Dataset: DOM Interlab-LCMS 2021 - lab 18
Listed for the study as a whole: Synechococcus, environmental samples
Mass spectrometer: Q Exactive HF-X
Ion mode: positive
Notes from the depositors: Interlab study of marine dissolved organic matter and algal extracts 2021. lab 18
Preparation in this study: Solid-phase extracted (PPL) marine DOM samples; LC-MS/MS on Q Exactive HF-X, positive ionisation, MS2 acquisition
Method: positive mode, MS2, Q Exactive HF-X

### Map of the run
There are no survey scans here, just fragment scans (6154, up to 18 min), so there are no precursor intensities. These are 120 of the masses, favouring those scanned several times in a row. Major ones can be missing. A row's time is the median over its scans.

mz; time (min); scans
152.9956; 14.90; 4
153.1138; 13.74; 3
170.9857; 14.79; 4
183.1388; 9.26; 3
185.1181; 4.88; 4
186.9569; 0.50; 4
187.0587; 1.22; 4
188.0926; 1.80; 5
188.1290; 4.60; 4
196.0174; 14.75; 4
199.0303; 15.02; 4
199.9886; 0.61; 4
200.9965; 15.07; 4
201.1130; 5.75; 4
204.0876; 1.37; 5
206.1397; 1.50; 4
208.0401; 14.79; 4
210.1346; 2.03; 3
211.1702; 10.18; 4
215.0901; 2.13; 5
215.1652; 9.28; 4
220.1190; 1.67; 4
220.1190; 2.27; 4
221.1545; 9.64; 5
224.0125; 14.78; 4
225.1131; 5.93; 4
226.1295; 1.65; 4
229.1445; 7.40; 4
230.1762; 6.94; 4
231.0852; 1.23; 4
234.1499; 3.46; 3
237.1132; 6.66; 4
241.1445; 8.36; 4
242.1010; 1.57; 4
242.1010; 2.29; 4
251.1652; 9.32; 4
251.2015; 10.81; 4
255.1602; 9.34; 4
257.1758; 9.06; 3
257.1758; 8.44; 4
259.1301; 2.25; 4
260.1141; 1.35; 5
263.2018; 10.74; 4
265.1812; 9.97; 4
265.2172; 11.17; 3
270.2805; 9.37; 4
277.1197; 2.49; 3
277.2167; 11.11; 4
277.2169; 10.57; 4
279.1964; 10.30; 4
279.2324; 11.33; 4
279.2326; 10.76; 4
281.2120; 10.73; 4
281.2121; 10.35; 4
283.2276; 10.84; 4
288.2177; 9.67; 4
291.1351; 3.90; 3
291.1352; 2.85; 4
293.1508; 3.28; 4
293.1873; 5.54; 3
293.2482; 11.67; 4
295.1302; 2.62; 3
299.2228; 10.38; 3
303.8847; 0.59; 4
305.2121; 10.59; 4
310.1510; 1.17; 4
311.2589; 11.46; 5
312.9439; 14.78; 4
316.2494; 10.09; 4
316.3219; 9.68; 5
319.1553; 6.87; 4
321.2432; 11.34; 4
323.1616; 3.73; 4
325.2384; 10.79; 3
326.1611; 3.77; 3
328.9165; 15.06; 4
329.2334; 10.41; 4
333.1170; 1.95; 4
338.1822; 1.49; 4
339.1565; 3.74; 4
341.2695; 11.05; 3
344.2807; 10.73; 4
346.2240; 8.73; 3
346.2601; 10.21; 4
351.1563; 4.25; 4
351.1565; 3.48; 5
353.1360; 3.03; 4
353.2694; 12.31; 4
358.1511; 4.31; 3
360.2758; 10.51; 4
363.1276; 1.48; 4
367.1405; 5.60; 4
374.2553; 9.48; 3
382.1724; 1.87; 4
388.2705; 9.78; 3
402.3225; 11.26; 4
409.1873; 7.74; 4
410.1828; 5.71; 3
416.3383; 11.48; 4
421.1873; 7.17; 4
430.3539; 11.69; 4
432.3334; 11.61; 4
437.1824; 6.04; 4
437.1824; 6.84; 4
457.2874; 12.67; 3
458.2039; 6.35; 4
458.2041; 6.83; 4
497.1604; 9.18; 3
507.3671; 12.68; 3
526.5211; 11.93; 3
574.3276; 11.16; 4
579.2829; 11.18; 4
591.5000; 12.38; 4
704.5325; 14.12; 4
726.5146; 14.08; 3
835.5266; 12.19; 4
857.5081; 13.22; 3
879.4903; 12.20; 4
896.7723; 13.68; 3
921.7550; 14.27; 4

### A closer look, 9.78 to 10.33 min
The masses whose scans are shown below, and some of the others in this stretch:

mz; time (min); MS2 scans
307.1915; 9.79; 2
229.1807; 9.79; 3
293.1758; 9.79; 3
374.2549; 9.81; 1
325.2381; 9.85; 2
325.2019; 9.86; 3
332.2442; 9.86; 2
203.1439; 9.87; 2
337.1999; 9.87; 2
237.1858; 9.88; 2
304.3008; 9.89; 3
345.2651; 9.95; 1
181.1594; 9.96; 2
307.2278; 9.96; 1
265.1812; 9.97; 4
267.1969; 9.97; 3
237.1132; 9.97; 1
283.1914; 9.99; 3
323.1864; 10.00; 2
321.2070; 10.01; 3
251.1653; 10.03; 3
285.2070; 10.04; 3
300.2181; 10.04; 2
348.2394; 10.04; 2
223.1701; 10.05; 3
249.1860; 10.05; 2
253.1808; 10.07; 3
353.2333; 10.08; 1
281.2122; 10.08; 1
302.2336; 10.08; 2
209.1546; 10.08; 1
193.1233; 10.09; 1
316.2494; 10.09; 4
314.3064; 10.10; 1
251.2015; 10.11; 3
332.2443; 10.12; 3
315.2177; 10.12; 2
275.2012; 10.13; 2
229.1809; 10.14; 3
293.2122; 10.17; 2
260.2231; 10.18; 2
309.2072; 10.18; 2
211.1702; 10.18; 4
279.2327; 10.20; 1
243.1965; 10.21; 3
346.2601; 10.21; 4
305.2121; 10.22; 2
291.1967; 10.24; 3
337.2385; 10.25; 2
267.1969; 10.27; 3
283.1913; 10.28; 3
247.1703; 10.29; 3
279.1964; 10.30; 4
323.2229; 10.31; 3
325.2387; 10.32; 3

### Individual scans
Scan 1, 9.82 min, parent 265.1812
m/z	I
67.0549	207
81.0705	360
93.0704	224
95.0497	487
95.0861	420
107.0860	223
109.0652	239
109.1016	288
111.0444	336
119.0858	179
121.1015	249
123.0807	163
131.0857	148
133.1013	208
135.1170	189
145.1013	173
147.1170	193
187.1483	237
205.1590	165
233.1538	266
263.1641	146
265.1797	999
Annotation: Ion formula C16H25O3+; adduct and structure open.
Peak assignments:
67.0549 C5H7+
81.0705 C6H9+
93.0704 C7H9+
95.0497 C6H7O+
95.0861 C7H11+
107.0860 C8H11+
109.0652 C7H9O+
109.1016 C8H13+
111.0444 C6H7O2+
119.0858 C9H11+
123.0807 C8H11O+
131.0857 C10H11+
133.1013 C10H13+
135.1170 C10H15+
145.1013 C11H13+
147.1170 C11H15+
187.1483 C14H19+
205.1590 C14H21O+
233.1538 C15H21O2+
265.1797 C16H25O3+ (precursor)

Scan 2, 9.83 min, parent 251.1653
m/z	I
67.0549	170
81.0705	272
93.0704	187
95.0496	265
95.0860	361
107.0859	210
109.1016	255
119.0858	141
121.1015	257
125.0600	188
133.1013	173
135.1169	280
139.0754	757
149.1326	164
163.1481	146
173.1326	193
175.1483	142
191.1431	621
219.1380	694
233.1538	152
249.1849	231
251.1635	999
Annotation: Ion formula C15H23O3+; adduct and structure open.
Peak assignments:
67.0549 C5H7+
81.0705 C6H9+
93.0704 C7H9+
95.0496 C6H7O+
95.0860 C7H11+
107.0859 C8H11+
109.1016 C8H13+
119.0858 C9H11+
125.0600 C7H9O2+
133.1013 C10H13+
135.1169 C10H15+
139.0754 C8H11O2+
149.1326 C11H17+
163.1481 C12H19+
173.1326 C13H17+
175.1483 C13H19+
191.1431 C13H19O+
219.1380 C14H19O2+
233.1538 C15H21O2+
251.1635 C15H23O3+ (precursor)

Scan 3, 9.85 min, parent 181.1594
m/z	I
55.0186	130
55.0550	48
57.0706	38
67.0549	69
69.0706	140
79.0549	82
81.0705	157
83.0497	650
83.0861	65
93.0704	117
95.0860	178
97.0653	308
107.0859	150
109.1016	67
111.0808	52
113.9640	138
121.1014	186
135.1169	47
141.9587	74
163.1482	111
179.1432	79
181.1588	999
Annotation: Ion formula C12H21O+; adduct and structure open.
Peak assignments:
55.0186 C3H3O+
55.0550 C4H7+
57.0706 C4H9+
67.0549 C5H7+
69.0706 C5H9+
79.0549 C6H7+
81.0705 C6H9+
83.0497 C5H7O+
83.0861 C6H11+
93.0704 C7H9+
95.0860 C7H11+
97.0653 C6H9O+
107.0859 C8H11+
109.1016 C8H13+
111.0808 C7H11O+
135.1169 C10H15+
163.1482 C12H19+
181.1588 C12H21O+ (precursor)

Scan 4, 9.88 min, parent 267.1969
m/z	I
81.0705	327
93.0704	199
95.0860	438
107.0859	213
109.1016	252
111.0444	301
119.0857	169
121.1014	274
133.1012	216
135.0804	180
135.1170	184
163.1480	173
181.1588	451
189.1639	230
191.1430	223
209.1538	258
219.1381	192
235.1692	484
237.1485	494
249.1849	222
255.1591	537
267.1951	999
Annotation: C16H27O3+; most likely C16H26O3 as [M+H]+. No structure assigned.
Peak assignments:
81.0705 C6H9+
93.0704 C7H9+
95.0860 C7H11+
107.0859 C8H11+
109.1016 C8H13+
111.0444 C6H7O2+
119.0857 C9H11+
133.1012 C10H13+
135.0804 C9H11O+
135.1170 C10H15+
163.1480 C12H19+
181.1588 C12H21O+
189.1639 C14H21+
191.1430 C13H19O+
209.1538 C13H21O2+
219.1381 C14H19O2+
235.1692 C15H23O2+
237.1485 C14H21O3+
249.1849 C16H25O2+
267.1951 C16H27O3+ (precursor)

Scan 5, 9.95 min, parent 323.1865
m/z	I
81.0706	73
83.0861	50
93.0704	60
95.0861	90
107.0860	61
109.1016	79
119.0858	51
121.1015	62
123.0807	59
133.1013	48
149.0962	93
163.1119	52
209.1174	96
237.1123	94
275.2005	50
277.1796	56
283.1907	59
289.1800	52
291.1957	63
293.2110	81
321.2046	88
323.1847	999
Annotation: Tentative composition C18H27O5+. This scan alone may not settle the call.
Peak assignments:
81.0706 C6H9+
83.0861 C6H11+
93.0704 C7H9+
95.0861 C7H11+
107.0860 C8H11+
109.1016 C8H13+
119.0858 C9H11+
123.0807 C8H11O+
133.1013 C10H13+
149.0962 C10H13O+
163.1119 C11H15O+
209.1174 C12H17O3+
237.1123 C13H17O4+
277.1796 C17H25O3+
323.1847 C18H27O5+ (precursor)

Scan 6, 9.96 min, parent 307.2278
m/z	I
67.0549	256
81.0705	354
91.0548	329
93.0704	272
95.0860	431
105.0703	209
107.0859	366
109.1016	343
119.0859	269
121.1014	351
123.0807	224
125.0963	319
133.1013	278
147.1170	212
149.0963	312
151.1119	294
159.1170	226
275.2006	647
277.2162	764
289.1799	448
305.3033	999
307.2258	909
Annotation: Ion formula C19H31O3+; adduct and structure open.
Peak assignments:
67.0549 C5H7+
81.0705 C6H9+
91.0548 C7H7+
93.0704 C7H9+
95.0860 C7H11+
105.0703 C8H9+
107.0859 C8H11+
109.1016 C8H13+
119.0859 C9H11+
123.0807 C8H11O+
125.0963 C8H13O+
133.1013 C10H13+
147.1170 C11H15+
149.0963 C10H13O+
151.1119 C10H15O+
159.1170 C12H15+
275.2006 C18H27O2+
277.2162 C18H29O2+
307.2258 C19H31O3+ (precursor)

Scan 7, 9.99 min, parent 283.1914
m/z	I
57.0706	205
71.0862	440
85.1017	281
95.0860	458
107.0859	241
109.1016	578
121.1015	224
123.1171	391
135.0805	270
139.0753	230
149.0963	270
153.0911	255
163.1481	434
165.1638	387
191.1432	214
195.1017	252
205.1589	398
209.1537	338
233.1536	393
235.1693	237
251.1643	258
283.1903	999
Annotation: Ion formula C16H27O4+; adduct and structure open.
Peak assignments:
57.0706 C4H9+
71.0862 C5H11+
85.1017 C6H13+
95.0860 C7H11+
107.0859 C8H11+
109.1016 C8H13+
123.1171 C9H15+
135.0805 C9H11O+
139.0753 C8H11O2+
149.0963 C10H13O+
153.0911 C9H13O2+
163.1481 C12H19+
165.1638 C12H21+
191.1432 C13H19O+
195.1017 C11H15O3+
205.1589 C14H21O+
209.1537 C13H21O2+
233.1536 C15H21O2+
235.1693 C15H23O2+
251.1643 C15H23O3+
283.1903 C16H27O4+ (precursor)

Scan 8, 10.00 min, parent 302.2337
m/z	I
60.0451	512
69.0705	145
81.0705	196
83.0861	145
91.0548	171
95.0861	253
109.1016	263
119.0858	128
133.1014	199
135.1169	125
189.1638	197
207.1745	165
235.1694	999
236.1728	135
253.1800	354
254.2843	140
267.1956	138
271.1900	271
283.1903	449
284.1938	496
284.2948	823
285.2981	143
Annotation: Ion formula C16H32NO4+; adduct and structure open.
Peak assignments:
69.0705 C5H9+
81.0705 C6H9+
83.0861 C6H11+
91.0548 C7H7+
95.0861 C7H11+
109.1016 C8H13+
119.0858 C9H11+
133.1014 C10H13+
135.1169 C10H15+
189.1638 C14H21+
207.1745 C14H23O+
235.1694 C15H23O2+
253.1800 C15H25O3+
267.1956 C16H27O3+
271.1900 C15H27O4+

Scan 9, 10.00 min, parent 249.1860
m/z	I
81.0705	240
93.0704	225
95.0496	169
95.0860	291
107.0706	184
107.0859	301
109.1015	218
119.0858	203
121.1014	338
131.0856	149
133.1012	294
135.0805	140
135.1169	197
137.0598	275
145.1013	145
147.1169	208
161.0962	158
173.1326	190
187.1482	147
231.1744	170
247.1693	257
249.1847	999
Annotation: Ion formula C16H25O2+; adduct and structure open.
Peak assignments:
81.0705 C6H9+
93.0704 C7H9+
95.0496 C6H7O+
95.0860 C7H11+
107.0859 C8H11+
109.1015 C8H13+
119.0858 C9H11+
131.0856 C10H11+
133.1012 C10H13+
135.0805 C9H11O+
135.1169 C10H15+
137.0598 C8H9O2+
145.1013 C11H13+
147.1169 C11H15+
161.0962 C11H13O+
173.1326 C13H17+
187.1482 C14H19+
231.1744 C16H23O+
249.1847 C16H25O2+ (precursor)

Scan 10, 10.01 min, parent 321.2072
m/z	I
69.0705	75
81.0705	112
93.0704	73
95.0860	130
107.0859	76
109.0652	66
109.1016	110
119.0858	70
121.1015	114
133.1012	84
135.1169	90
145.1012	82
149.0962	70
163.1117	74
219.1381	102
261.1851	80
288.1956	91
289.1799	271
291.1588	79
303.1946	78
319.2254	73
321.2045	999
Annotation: Ion formula C19H29O4+; adduct and structure open.
Peak assignments:
69.0705 C5H9+
81.0705 C6H9+
93.0704 C7H9+
95.0860 C7H11+
107.0859 C8H11+
109.0652 C7H9O+
109.1016 C8H13+
119.0858 C9H11+
133.1012 C10H13+
135.1169 C10H15+
145.1012 C11H13+
149.0962 C10H13O+
163.1117 C11H15O+
219.1381 C14H19O2+
261.1851 C17H25O2+
289.1799 C18H25O3+
291.1588 C17H23O4+
303.1946 C19H27O3+
321.2045 C19H29O4+ (precursor)

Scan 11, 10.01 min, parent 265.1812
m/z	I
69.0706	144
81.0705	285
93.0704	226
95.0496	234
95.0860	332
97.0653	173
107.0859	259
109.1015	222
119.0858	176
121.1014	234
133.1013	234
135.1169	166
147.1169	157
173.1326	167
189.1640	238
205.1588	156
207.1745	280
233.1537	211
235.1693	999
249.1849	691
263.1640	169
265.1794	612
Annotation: Ion formula C16H25O3+; adduct and structure open.
Peak assignments:
69.0706 C5H9+
81.0705 C6H9+
93.0704 C7H9+
95.0496 C6H7O+
95.0860 C7H11+
97.0653 C6H9O+
107.0859 C8H11+
109.1015 C8H13+
119.0858 C9H11+
133.1013 C10H13+
135.1169 C10H15+
147.1169 C11H15+
173.1326 C13H17+
189.1640 C14H21+
205.1588 C14H21O+
207.1745 C14H23O+
233.1537 C15H21O2+
235.1693 C15H23O2+
265.1794 C16H25O3+ (precursor)

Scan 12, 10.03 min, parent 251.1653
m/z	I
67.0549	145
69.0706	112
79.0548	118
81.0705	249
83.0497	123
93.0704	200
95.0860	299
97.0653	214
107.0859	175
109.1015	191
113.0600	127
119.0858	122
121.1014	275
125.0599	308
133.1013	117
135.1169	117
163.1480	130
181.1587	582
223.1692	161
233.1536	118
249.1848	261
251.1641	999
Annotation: Ion formula C15H23O3+; adduct and structure open.
Peak assignments:
67.0549 C5H7+
69.0706 C5H9+
79.0548 C6H7+
81.0705 C6H9+
83.0497 C5H7O+
93.0704 C7H9+
95.0860 C7H11+
97.0653 C6H9O+
107.0859 C8H11+
109.1015 C8H13+
113.0600 C6H9O2+
119.0858 C9H11+
125.0599 C7H9O2+
133.1013 C10H13+
135.1169 C10H15+
163.1480 C12H19+
181.1587 C12H21O+
223.1692 C14H23O2+
233.1536 C15H21O2+
251.1641 C15H23O3+ (precursor)

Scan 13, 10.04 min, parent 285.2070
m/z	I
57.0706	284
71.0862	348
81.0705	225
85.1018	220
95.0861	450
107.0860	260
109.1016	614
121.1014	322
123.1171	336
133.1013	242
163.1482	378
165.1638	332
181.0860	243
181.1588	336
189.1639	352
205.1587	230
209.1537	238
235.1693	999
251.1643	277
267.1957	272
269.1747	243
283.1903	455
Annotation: C16H29O4+; most likely C16H28O4 as [M+H]+. No structure assigned.
Peak assignments:
57.0706 C4H9+
71.0862 C5H11+
81.0705 C6H9+
85.1018 C6H13+
95.0861 C7H11+
107.0860 C8H11+
109.1016 C8H13+
123.1171 C9H15+
133.1013 C10H13+
163.1482 C12H19+
165.1638 C12H21+
181.1588 C12H21O+
189.1639 C14H21+
205.1587 C14H21O+
209.1537 C13H21O2+
235.1693 C15H23O2+
251.1643 C15H23O3+
267.1957 C16H27O3+
269.1747 C15H25O4+

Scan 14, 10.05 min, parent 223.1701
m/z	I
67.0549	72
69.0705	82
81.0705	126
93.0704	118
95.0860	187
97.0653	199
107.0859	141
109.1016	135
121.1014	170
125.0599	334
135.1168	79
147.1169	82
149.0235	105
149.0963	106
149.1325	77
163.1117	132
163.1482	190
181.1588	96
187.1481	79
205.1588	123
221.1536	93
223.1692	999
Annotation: Ion formula C14H23O2+; adduct and structure open.
Peak assignments:
67.0549 C5H7+
69.0705 C5H9+
81.0705 C6H9+
93.0704 C7H9+
95.0860 C7H11+
97.0653 C6H9O+
107.0859 C8H11+
109.1016 C8H13+
125.0599 C7H9O2+
135.1168 C10H15+
147.1169 C11H15+
149.0963 C10H13O+
149.1325 C11H17+
163.1117 C11H15O+
163.1482 C12H19+
181.1588 C12H21O+
187.1481 C14H19+
205.1588 C14H21O+
223.1692 C14H23O2+ (precursor)

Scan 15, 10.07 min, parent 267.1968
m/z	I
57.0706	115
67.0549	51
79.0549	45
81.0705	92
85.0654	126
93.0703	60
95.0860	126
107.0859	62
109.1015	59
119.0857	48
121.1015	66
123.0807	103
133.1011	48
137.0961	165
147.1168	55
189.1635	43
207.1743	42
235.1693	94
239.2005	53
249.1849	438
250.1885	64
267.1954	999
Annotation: Ion formula C16H27O3+; adduct and structure open.
Peak assignments:
57.0706 C4H9+
67.0549 C5H7+
79.0549 C6H7+
81.0705 C6H9+
85.0654 C5H9O+
93.0703 C7H9+
95.0860 C7H11+
107.0859 C8H11+
109.1015 C8H13+
119.0857 C9H11+
123.0807 C8H11O+
133.1011 C10H13+
137.0961 C9H13O+
147.1168 C11H15+
189.1635 C14H21+
207.1743 C14H23O+
235.1693 C15H23O2+
239.2005 C15H27O2+
249.1849 C16H25O2+
267.1954 C16H27O3+ (precursor)

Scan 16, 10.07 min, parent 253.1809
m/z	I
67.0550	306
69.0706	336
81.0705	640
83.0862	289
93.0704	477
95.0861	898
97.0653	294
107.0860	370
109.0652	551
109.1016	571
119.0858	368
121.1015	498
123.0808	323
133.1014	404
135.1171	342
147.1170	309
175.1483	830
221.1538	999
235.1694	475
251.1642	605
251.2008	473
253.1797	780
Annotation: Ion formula C15H25O3+; adduct and structure open.
Peak assignments:
67.0550 C5H7+
69.0706 C5H9+
81.0705 C6H9+
83.0862 C6H11+
93.0704 C7H9+
95.0861 C7H11+
97.0653 C6H9O+
107.0860 C8H11+
109.0652 C7H9O+
109.1016 C8H13+
119.0858 C9H11+
123.0808 C8H11O+
133.1014 C10H13+
135.1171 C10H15+
147.1170 C11H15+
175.1483 C13H19+
221.1538 C14H21O2+
235.1694 C15H23O2+
253.1797 C15H25O3+ (precursor)

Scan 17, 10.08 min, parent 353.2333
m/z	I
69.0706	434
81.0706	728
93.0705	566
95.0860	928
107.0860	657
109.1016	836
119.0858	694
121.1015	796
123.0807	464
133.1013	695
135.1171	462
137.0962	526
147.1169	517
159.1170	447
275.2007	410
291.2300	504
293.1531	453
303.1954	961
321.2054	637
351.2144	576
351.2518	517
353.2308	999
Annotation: C20H33O5+; most likely C20H32O5 as [M+H]+. No structure assigned.
Peak assignments:
69.0706 C5H9+
81.0706 C6H9+
93.0705 C7H9+
95.0860 C7H11+
107.0860 C8H11+
109.1016 C8H13+
119.0858 C9H11+
123.0807 C8H11O+
133.1013 C10H13+
135.1171 C10H15+
137.0962 C9H13O+
147.1169 C11H15+
159.1170 C12H15+
275.2007 C18H27O2+
303.1954 C19H27O3+
321.2054 C19H29O4+
353.2308 C20H33O5+ (precursor)

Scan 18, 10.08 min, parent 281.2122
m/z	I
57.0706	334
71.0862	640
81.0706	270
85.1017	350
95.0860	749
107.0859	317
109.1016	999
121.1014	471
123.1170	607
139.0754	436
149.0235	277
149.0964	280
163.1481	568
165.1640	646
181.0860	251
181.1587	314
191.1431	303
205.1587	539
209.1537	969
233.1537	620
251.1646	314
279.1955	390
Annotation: Ion formula C17H29O3+; adduct and structure open.
Peak assignments:
57.0706 C4H9+
71.0862 C5H11+
81.0706 C6H9+
85.1017 C6H13+
95.0860 C7H11+
107.0859 C8H11+
109.1016 C8H13+
123.1170 C9H15+
139.0754 C8H11O2+
149.0964 C10H13O+
163.1481 C12H19+
165.1640 C12H21+
181.0860 C10H13O3+
181.1587 C12H21O+
191.1431 C13H19O+
205.1587 C14H21O+
209.1537 C13H21O2+
233.1537 C15H21O2+
251.1646 C15H23O3+

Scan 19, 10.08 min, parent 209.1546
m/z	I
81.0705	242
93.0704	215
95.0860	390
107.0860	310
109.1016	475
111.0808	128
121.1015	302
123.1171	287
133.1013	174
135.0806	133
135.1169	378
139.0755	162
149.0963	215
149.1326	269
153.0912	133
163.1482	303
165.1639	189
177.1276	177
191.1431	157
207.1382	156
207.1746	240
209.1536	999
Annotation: Ion formula C13H21O2+; adduct and structure open.
Peak assignments:
81.0705 C6H9+
93.0704 C7H9+
95.0860 C7H11+
107.0860 C8H11+
109.1016 C8H13+
111.0808 C7H11O+
123.1171 C9H15+
133.1013 C10H13+
135.0806 C9H11O+
135.1169 C10H15+
139.0755 C8H11O2+
149.0963 C10H13O+
149.1326 C11H17+
153.0912 C9H13O2+
163.1482 C12H19+
165.1639 C12H21+
177.1276 C12H17O+
191.1431 C13H19O+
209.1536 C13H21O2+ (precursor)

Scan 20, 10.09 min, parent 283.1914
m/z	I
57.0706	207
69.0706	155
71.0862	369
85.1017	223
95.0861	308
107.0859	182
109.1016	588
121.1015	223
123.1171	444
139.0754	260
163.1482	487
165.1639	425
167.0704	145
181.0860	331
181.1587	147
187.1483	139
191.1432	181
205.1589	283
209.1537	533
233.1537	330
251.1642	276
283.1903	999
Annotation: Tentative composition C16H27O4+.
Peak assignments:
57.0706 C4H9+
69.0706 C5H9+
71.0862 C5H11+
85.1017 C6H13+
95.0861 C7H11+
107.0859 C8H11+
109.1016 C8H13+
123.1171 C9H15+
139.0754 C8H11O2+
163.1482 C12H19+
165.1639 C12H21+
167.0704 C9H11O3+
181.0860 C10H13O3+
181.1587 C12H21O+
187.1483 C14H19+
191.1432 C13H19O+
205.1589 C14H21O+
209.1537 C13H21O2+
233.1537 C15H21O2+
251.1642 C15H23O3+
283.1903 C16H27O4+ (precursor)

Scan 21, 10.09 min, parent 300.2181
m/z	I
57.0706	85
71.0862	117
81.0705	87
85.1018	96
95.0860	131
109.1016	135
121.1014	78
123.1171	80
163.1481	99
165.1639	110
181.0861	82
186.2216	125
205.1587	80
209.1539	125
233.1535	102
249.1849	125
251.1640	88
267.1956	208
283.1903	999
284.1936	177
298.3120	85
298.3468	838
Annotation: C16H30NO4+; most likely C16H26O4 as [M+NH4]+. No structure assigned.
Peak assignments:
57.0706 C4H9+
71.0862 C5H11+
81.0705 C6H9+
85.1018 C6H13+
95.0860 C7H11+
109.1016 C8H13+
123.1171 C9H15+
163.1481 C12H19+
165.1639 C12H21+
186.2216 C12H28N+
205.1587 C14H21O+
209.1539 C13H21O2+
233.1535 C15H21O2+
251.1640 C15H23O3+
283.1903 C16H27O4+

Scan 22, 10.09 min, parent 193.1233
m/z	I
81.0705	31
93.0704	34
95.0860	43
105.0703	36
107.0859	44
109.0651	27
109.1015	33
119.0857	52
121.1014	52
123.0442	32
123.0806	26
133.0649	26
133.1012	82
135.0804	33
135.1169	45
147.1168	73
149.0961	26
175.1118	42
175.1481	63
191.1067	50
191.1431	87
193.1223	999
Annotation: Ion formula C12H17O2+; adduct and structure open.
Peak assignments:
81.0705 C6H9+
93.0704 C7H9+
95.0860 C7H11+
105.0703 C8H9+
107.0859 C8H11+
109.0651 C7H9O+
109.1015 C8H13+
119.0857 C9H11+
123.0442 C7H7O2+
123.0806 C8H11O+
133.0649 C9H9O+
133.1012 C10H13+
135.0804 C9H11O+
135.1169 C10H15+
147.1168 C11H15+
149.0961 C10H13O+
175.1118 C12H15O+
193.1223 C12H17O2+ (precursor)

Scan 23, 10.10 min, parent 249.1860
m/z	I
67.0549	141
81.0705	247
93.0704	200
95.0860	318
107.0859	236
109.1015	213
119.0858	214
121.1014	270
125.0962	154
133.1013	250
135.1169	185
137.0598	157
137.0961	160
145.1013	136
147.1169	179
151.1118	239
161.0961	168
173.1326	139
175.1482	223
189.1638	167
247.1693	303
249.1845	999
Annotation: Ion formula C16H25O2+; adduct and structure open.
Peak assignments:
67.0549 C5H7+
81.0705 C6H9+
93.0704 C7H9+
95.0860 C7H11+
107.0859 C8H11+
109.1015 C8H13+
119.0858 C9H11+
125.0962 C8H13O+
133.1013 C10H13+
135.1169 C10H15+
137.0598 C8H9O2+
137.0961 C9H13O+
145.1013 C11H13+
147.1169 C11H15+
151.1118 C10H15O+
161.0961 C11H13O+
173.1326 C13H17+
175.1482 C13H19+
189.1638 C14H21+
249.1845 C16H25O2+ (precursor)

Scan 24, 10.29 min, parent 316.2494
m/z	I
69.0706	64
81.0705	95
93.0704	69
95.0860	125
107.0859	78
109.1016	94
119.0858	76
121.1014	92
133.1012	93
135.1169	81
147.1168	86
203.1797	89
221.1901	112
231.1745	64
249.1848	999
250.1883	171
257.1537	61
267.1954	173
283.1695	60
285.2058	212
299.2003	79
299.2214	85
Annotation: Ion formula C17H34NO4+; adduct and structure open.
Peak assignments:
69.0706 C5H9+
81.0705 C6H9+
93.0704 C7H9+
95.0860 C7H11+
107.0859 C8H11+
109.1016 C8H13+
119.0858 C9H11+
133.1012 C10H13+
135.1169 C10H15+
147.1168 C11H15+
203.1797 C15H23+
221.1901 C15H25O+
231.1745 C16H23O+
249.1848 C16H25O2+
267.1954 C16H27O3+
285.2058 C16H29O4+
299.2214 C17H31O4+

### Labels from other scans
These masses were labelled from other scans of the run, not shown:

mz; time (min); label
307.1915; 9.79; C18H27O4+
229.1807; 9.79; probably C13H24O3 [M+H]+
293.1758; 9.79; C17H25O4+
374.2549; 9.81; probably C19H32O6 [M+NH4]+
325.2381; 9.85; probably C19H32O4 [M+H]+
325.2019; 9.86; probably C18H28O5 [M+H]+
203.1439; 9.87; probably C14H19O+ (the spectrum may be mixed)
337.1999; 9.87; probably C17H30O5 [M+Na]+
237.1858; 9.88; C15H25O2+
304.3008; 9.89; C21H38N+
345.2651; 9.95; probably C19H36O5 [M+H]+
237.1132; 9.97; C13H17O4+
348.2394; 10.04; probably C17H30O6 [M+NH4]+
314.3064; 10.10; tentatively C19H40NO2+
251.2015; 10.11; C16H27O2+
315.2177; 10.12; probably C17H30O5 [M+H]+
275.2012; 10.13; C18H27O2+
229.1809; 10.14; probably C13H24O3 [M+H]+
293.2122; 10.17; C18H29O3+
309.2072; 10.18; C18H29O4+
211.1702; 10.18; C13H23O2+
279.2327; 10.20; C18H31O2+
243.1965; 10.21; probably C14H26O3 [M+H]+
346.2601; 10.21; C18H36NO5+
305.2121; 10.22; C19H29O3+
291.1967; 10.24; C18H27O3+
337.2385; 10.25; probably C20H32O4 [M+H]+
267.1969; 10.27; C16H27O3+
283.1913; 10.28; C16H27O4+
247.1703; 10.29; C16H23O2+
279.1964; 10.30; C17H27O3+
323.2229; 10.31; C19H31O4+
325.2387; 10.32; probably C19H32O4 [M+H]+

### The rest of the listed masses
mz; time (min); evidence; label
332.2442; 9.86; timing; probably [M+NH4]+ of the molecule that gives 337.1999 (C17H30O5)
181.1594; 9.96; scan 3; C12H21O+
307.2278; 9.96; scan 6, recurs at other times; C19H31O3+ (perhaps background, or a peak's tail)
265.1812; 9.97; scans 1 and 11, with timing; probably [M+H-H2O]+ of the molecule that gives 300.2181 (C16H26O4)
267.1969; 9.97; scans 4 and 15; probably C16H26O3 [M+H]+
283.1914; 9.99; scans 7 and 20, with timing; probably [M+H]+ of the molecule that gives 300.2181 (C16H26O4)
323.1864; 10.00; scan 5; tentatively C18H27O5+
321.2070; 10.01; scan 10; C19H29O4+
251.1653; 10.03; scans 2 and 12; C15H23O3+
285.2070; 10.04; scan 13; probably C16H28O4 [M+H]+
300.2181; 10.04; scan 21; probably C16H26O4 [M+NH4]+
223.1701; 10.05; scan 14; C14H23O2+
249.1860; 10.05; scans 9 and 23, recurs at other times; C16H25O2+ (perhaps background, or a peak's tail)
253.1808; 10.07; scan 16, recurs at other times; C15H25O3+ (perhaps background, or a peak's tail)
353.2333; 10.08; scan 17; probably C20H32O5 [M+H]+
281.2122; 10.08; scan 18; C17H29O3+
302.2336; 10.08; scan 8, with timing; probably [M+NH4]+ of the molecule that gives 285.2070 (C16H28O4)
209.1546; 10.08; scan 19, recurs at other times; C13H21O2+ (perhaps background, or a peak's tail)
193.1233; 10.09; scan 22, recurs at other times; C12H17O2+ (perhaps background, or a peak's tail)
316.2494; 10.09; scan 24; C17H34NO4+
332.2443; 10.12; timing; probably [M+NH4]+ of the molecule that gives 315.2177 (C17H30O5)
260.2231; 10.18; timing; probably [M+NH4]+ of the molecule that gives 243.1965 (C14H26O3)

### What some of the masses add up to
- At 9.87 min, 2 masses probably come from one molecule, C17H30O5: 337.1999 [M+Na]+ and 332.2442 [M+NH4]+.
- At 10.04 min, 2 masses probably come from one molecule, C16H28O4: 285.2070 [M+H]+ and 302.2336 [M+NH4]+.
- At 10.04 min, 3 masses probably come from one molecule, C16H26O4: 300.2181 [M+NH4]+, 283.1914 [M+H]+ and 265.1812 [M+H-H2O]+.
- At 10.12 min, 2 masses probably come from one molecule, C17H30O5: 315.2177 [M+H]+ and 332.2443 [M+NH4]+.
- At 10.21 min, 2 masses probably come from one molecule, C14H26O3: 243.1965 [M+H]+ and 260.2231 [M+NH4]+.